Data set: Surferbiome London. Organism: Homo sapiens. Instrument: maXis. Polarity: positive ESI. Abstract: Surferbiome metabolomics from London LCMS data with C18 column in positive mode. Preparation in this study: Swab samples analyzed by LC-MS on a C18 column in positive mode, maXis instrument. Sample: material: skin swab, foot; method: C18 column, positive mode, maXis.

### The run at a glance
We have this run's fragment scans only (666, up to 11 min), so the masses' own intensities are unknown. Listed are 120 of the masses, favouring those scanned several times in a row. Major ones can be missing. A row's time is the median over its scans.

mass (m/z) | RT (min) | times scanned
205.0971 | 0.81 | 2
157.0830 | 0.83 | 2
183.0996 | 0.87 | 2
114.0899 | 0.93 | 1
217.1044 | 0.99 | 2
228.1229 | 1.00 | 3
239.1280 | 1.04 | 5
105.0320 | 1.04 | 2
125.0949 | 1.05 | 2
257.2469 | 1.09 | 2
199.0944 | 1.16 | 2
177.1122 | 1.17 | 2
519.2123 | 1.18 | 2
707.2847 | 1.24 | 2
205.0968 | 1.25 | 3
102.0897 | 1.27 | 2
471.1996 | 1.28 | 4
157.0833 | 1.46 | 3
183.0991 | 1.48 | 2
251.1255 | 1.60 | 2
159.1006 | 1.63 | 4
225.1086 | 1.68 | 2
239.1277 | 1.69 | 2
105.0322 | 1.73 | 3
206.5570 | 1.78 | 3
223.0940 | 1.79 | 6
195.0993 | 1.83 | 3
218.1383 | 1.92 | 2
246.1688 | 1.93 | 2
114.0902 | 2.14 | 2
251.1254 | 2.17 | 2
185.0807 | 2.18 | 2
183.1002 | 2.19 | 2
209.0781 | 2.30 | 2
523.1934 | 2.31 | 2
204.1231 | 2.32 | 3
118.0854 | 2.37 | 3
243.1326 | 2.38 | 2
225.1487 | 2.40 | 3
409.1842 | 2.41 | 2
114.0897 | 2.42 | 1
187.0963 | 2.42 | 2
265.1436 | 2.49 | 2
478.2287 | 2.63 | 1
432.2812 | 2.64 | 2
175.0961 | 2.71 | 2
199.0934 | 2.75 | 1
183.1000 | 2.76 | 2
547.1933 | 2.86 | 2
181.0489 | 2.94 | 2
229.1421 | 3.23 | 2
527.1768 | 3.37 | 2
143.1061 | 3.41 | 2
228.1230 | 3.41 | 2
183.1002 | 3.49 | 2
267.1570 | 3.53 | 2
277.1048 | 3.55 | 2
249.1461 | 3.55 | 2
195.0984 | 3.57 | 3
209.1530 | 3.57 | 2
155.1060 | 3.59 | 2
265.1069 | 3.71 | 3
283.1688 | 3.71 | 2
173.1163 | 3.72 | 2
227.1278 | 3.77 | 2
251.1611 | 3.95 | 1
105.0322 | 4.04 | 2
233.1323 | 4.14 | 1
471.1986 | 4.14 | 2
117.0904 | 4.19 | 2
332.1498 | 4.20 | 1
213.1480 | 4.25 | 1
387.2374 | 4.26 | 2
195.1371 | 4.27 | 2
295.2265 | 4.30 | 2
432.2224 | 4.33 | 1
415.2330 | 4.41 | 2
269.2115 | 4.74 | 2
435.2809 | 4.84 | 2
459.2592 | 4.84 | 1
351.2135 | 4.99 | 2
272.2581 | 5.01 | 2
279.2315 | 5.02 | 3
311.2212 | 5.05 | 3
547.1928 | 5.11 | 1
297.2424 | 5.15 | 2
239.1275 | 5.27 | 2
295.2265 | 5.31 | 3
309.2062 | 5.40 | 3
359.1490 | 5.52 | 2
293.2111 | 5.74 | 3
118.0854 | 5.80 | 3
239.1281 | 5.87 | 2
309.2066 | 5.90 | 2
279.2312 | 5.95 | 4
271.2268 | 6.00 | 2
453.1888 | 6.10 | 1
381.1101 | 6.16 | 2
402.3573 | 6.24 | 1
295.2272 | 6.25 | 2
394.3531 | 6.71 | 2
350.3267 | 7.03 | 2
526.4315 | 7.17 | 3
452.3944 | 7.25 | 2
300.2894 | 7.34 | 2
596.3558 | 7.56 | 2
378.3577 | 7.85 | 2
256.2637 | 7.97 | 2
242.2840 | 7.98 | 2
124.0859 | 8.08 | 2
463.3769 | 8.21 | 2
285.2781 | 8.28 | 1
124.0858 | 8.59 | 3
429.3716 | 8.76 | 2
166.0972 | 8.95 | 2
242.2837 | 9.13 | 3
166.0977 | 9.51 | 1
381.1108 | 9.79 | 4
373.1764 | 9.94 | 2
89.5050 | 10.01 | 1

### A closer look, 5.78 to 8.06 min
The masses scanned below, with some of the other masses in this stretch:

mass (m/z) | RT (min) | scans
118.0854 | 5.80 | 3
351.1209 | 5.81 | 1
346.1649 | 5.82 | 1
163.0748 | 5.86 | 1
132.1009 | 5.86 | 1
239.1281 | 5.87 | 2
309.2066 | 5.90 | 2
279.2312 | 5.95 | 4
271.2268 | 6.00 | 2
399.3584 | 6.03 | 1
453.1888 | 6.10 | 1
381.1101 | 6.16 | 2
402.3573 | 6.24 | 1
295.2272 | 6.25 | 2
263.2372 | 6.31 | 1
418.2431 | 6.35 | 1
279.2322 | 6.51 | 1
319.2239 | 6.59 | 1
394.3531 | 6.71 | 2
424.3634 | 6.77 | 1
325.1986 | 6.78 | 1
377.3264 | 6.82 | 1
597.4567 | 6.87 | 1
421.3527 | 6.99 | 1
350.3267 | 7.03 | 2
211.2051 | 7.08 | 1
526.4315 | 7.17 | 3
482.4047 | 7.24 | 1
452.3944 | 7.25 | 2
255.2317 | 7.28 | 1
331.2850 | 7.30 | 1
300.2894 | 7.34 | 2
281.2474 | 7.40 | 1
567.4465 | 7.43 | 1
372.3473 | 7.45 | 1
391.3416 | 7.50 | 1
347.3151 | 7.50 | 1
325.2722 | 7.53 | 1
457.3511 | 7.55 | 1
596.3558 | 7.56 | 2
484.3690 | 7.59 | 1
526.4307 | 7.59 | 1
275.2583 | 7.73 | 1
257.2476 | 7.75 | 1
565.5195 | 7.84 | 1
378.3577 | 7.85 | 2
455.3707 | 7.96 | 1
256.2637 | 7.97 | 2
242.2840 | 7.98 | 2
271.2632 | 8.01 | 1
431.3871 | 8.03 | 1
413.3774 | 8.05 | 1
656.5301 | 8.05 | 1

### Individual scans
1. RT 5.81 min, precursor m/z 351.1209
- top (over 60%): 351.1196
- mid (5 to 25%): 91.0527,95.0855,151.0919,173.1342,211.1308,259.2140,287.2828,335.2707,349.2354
Ion formula C19H20NaO5+; adduct and structure open. This ion alone may not settle the call.

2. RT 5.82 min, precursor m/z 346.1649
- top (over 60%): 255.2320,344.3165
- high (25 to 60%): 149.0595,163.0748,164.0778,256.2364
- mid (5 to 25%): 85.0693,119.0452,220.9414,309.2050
Assigned product ions: 163.0748 C10H11O2+, 149.0595 C9H9O2+. Best ion formula, uncertain: C19H24NO5+. Some main peaks are unassigned, so the spectrum may be mixed.

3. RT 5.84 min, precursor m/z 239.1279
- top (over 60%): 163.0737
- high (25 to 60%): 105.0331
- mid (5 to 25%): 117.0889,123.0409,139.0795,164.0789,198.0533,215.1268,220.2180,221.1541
Peaks explained: 163.0737 C10H11O2+, 105.0331 C7H5O+. Best ion formula, uncertain: C13H19O4+. Some main peaks are unassigned, so the spectrum may be mixed.

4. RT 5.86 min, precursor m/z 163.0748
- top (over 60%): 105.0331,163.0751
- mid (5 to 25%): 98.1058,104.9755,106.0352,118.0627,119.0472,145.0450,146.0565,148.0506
Best ion formula, uncertain: C10H11O2+. This scan alone may not settle the call.

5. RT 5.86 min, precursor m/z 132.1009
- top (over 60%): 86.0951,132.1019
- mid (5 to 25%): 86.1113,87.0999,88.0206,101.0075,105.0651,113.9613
Precursor loses CH2O2 to 86.0951.

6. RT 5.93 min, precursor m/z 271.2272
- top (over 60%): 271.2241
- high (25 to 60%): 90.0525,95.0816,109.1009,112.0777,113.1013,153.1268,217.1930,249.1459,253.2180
Fragments: 217.1930 C16H25+, 153.1268 C10H17O+, 109.1009 C8H13+. Best ion formula, uncertain: C16H31O3+. Some main peaks are unassigned, so the spectrum may be mixed.

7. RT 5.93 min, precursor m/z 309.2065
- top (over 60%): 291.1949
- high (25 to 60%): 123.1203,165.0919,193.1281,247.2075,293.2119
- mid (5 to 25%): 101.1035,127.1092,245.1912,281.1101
Precursor loses H2O to 291.1949. Best ion formula, uncertain: C18H29O4+. Some main peaks are unassigned, so the spectrum may be mixed.

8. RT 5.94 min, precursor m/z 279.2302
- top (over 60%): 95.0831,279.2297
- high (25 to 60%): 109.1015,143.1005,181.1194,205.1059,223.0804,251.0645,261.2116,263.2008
Best ion formula, uncertain: C18H31O2+. This scan alone may not settle the call. Some main peaks are unassigned, so the spectrum may be mixed.

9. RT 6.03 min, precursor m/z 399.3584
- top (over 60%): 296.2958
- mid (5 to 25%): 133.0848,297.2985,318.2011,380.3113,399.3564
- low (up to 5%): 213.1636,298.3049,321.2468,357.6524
Ion C23H47N2O3+, likely [M+H]+ of C23H46N2O3; structure open.

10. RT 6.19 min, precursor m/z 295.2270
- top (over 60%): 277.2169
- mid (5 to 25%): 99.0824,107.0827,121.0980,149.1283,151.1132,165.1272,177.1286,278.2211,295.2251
Ion formula C18H31O3+; adduct and structure open.

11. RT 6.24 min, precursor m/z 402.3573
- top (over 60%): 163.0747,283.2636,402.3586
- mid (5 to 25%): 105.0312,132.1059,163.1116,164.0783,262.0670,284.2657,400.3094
Ion formula C23H48NO4+; adduct and structure open. This scan alone may not settle the call.

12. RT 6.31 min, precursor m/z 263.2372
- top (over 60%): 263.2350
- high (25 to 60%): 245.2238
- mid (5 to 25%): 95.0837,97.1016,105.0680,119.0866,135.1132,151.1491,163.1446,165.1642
Fragments: 245.2238 C18H29+, 97.1016 C7H13+. Ion formula C18H31O+; adduct and structure open.

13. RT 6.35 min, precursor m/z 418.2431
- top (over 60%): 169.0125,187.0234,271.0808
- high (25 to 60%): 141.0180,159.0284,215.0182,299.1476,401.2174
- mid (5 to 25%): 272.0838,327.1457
Ion C20H36NO8+, likely [M+NH4]+ of C20H32O8; structure open. Class: Carboxylic acids and derivatives.

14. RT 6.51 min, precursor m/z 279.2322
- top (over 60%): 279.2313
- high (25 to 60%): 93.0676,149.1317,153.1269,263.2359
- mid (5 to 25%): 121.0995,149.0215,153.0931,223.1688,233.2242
Precursor loses C4H8 to 223.1688. Ion formula C18H31O2+; adduct and structure open.

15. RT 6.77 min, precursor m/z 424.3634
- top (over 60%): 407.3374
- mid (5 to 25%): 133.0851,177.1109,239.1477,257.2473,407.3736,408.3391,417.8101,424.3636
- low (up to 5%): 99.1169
[M+NH4]+ of C22H46O6; probably Laureth-5, CCCCCCCCCCCCOCCOCCOCCOCCOCCO or a near isomer. Class: Organooxygen compounds.

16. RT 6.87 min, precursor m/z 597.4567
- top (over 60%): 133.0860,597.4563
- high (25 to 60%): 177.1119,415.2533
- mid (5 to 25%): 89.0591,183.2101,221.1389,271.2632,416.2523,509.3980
Ion C31H65O10+, likely [M+H]+ of C31H64O10; structure open. Class: Organooxygen compounds.
Candidates for C31H64O10 [M+H]+, with the chance of each:
  CCCCCCCCCCCCCOCCOCCOCCOCCOCCOCCOCCOCCOCCO 0.35
  CCCCCCCCCCC(C)COCCOCCOCCOCCOCCOCCOCCOCCOCCO 0.04
  CC(C)CCCCCCCCCCOCCOCCOCCOCCOCCOCCOCCOCCOCCO 0.04
  CCCCCCCC(CCCCC)OCCOCCOCCOCCOCCOCCOCCOCCOCCO 0.03
  not listed 0.54

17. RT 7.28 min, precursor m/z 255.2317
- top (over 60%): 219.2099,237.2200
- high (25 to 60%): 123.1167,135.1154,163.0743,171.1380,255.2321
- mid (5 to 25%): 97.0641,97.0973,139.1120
Ion formula C16H31O2+; adduct and structure open.

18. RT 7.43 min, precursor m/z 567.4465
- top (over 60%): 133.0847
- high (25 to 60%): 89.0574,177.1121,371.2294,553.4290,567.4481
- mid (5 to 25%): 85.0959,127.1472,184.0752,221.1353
Ion C30H63O9+, likely [M+H]+ of C30H62O9; structure open.
Candidates for C30H62O9 [M+H]+, with the chance of each:
  CCCCCCCCCCCCCCOCCOCCOCCOCCOCCOCCOCCOCCO 0.38
  CC(C)(C)OCCCCCCCCCCCCOCCOCCOCCOCCOCCOCCOCCO 0.04
  not listed 0.58

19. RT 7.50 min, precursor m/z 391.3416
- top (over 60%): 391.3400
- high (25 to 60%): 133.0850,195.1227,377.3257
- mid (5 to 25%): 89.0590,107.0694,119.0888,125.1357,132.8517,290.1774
Best ion formula, uncertain: C22H47O5+. This scan alone may not settle the call. Some main peaks are unassigned, so the spectrum may be mixed.

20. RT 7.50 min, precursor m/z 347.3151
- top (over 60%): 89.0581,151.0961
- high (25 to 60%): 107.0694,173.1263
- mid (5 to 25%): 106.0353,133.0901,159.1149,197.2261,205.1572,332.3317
Ion formula C20H43O4+; adduct and structure open. This scan alone may not settle the call. Some main peaks are unassigned, so the spectrum may be mixed.

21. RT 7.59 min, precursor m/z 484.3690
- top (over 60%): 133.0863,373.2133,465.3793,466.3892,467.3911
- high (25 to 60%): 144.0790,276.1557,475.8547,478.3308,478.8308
Fragments with one fitting formula: 133.0863 C6H13O3+.

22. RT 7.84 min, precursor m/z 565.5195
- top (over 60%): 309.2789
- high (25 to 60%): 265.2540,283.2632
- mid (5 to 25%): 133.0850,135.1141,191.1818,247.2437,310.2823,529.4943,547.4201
Assigned ions: 529.4943 C36H65O2+, 309.2789 C20H37O2+, 283.2632 C18H35O2+. Ion formula C36H69O4+; adduct and structure open. Class: Fatty Acyls.

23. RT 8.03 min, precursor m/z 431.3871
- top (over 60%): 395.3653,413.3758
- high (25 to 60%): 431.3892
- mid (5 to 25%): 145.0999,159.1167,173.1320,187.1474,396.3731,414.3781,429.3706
Ion formula C29H51O2+; adduct and structure open.

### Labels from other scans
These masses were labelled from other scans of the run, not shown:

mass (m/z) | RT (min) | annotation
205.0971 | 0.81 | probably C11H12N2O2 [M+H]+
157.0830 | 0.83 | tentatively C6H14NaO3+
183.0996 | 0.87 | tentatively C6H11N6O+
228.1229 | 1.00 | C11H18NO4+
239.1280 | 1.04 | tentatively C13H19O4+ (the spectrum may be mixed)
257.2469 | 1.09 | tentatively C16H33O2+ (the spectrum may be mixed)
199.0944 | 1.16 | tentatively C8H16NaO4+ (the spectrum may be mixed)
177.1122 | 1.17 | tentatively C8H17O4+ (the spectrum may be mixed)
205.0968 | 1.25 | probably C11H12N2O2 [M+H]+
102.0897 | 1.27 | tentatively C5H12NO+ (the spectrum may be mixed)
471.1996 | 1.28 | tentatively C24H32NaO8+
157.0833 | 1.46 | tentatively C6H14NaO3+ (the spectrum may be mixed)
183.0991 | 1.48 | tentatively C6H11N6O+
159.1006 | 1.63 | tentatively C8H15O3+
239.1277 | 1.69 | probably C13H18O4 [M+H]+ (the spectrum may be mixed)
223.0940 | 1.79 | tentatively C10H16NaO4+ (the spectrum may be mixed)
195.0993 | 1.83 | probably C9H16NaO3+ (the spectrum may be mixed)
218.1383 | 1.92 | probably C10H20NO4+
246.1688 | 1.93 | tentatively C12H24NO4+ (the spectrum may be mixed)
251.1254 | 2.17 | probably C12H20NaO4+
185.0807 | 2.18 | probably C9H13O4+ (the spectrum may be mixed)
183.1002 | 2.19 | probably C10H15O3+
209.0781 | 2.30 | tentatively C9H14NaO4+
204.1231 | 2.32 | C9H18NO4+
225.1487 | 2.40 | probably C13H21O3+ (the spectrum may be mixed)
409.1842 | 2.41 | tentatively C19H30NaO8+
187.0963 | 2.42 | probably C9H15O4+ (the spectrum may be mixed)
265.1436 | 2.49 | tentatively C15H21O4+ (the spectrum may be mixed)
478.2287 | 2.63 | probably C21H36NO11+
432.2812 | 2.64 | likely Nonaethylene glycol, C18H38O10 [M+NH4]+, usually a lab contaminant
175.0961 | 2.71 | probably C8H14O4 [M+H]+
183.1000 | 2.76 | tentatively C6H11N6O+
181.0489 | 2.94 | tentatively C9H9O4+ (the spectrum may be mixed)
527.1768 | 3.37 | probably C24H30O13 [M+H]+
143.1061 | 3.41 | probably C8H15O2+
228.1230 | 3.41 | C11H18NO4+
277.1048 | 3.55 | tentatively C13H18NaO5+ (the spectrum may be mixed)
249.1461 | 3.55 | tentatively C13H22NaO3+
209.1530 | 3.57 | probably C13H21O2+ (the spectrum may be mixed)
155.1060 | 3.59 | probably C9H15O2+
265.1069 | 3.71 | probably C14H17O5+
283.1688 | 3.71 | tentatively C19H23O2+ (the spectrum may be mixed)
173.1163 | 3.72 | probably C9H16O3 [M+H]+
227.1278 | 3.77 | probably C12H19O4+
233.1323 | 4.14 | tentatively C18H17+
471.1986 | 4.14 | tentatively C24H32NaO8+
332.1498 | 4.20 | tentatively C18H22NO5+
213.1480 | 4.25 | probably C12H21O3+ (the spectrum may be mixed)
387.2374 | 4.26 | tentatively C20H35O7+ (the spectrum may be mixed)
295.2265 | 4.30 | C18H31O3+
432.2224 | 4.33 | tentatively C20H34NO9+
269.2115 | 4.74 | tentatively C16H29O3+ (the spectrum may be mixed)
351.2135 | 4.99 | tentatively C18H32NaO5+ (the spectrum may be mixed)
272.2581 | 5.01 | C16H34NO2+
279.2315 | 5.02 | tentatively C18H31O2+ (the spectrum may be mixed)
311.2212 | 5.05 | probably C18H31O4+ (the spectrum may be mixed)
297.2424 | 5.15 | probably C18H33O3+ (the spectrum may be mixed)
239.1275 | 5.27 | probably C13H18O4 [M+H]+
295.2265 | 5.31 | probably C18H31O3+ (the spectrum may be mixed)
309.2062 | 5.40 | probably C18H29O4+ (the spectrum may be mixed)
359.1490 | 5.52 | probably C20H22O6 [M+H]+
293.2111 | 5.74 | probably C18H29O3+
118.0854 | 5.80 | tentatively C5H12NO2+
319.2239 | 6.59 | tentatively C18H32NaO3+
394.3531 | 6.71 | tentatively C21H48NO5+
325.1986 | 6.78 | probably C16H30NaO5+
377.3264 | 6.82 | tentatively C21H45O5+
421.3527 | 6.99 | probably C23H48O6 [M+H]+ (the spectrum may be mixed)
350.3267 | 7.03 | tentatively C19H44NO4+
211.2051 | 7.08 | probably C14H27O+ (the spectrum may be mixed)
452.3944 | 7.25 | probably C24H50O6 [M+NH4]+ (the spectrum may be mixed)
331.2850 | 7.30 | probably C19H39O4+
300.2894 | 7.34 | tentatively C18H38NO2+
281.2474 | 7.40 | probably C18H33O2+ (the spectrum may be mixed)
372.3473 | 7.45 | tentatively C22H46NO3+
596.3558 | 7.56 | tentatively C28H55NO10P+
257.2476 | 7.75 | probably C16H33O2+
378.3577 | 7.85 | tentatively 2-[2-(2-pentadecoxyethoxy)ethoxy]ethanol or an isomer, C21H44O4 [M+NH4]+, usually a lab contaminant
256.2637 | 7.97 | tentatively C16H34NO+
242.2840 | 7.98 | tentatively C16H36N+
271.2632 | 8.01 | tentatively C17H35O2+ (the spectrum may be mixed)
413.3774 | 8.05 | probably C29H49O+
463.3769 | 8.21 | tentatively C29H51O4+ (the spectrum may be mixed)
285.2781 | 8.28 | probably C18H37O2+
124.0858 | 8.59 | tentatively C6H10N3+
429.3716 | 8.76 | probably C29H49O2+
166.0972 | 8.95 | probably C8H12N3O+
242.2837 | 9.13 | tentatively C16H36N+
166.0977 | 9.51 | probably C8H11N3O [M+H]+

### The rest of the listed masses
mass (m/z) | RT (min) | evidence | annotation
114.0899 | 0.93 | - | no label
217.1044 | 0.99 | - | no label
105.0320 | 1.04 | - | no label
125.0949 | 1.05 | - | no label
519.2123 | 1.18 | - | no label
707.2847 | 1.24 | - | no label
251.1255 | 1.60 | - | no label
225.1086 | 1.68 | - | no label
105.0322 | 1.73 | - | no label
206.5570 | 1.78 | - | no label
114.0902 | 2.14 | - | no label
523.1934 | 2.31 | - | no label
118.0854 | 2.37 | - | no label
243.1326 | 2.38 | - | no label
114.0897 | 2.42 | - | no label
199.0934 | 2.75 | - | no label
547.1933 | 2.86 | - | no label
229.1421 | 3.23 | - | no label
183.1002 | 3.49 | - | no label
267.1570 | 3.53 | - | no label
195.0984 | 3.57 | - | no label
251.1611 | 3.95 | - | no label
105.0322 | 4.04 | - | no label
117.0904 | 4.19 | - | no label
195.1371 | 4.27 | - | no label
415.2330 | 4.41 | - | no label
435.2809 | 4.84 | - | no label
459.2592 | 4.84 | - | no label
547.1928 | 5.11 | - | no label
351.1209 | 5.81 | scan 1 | probably C19H20NaO5+
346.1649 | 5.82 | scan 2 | tentatively C19H24NO5+ (the spectrum may be mixed)
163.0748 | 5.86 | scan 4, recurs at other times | tentatively C10H11O2+ (perhaps background, or a peak's tail)
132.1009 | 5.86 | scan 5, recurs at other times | no label (perhaps background, or a peak's tail)
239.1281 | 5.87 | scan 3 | tentatively C13H19O4+ (the spectrum may be mixed)
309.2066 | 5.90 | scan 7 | tentatively C18H29O4+ (the spectrum may be mixed)
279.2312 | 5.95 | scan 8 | tentatively C18H31O2+ (the spectrum may be mixed)
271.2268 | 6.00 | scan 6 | tentatively C16H31O3+ (the spectrum may be mixed)
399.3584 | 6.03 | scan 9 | probably C23H46N2O3 [M+H]+
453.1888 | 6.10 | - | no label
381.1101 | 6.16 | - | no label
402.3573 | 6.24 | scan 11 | probably C23H48NO4+
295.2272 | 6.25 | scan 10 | probably C18H31O3+
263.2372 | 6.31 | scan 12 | probably C18H31O+
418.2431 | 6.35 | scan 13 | probably C20H32O8 [M+NH4]+
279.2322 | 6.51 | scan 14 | probably C18H31O2+
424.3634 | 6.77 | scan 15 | likely Laureth-5 or an isomer, C22H46O6 [M+NH4]+, usually a lab contaminant
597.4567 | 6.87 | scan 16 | probably C31H64O10 [M+H]+
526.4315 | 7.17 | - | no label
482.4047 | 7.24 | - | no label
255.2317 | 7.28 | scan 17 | C16H31O2+
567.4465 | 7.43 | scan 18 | probably C30H62O9 [M+H]+
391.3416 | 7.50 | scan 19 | tentatively C22H47O5+ (the spectrum may be mixed)
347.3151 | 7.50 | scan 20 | probably C20H43O4+ (the spectrum may be mixed)
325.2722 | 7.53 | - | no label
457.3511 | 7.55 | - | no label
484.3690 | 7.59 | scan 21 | no label
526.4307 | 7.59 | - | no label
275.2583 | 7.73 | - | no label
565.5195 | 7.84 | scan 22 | C36H69O4+
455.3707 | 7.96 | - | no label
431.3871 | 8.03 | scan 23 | C29H51O2+
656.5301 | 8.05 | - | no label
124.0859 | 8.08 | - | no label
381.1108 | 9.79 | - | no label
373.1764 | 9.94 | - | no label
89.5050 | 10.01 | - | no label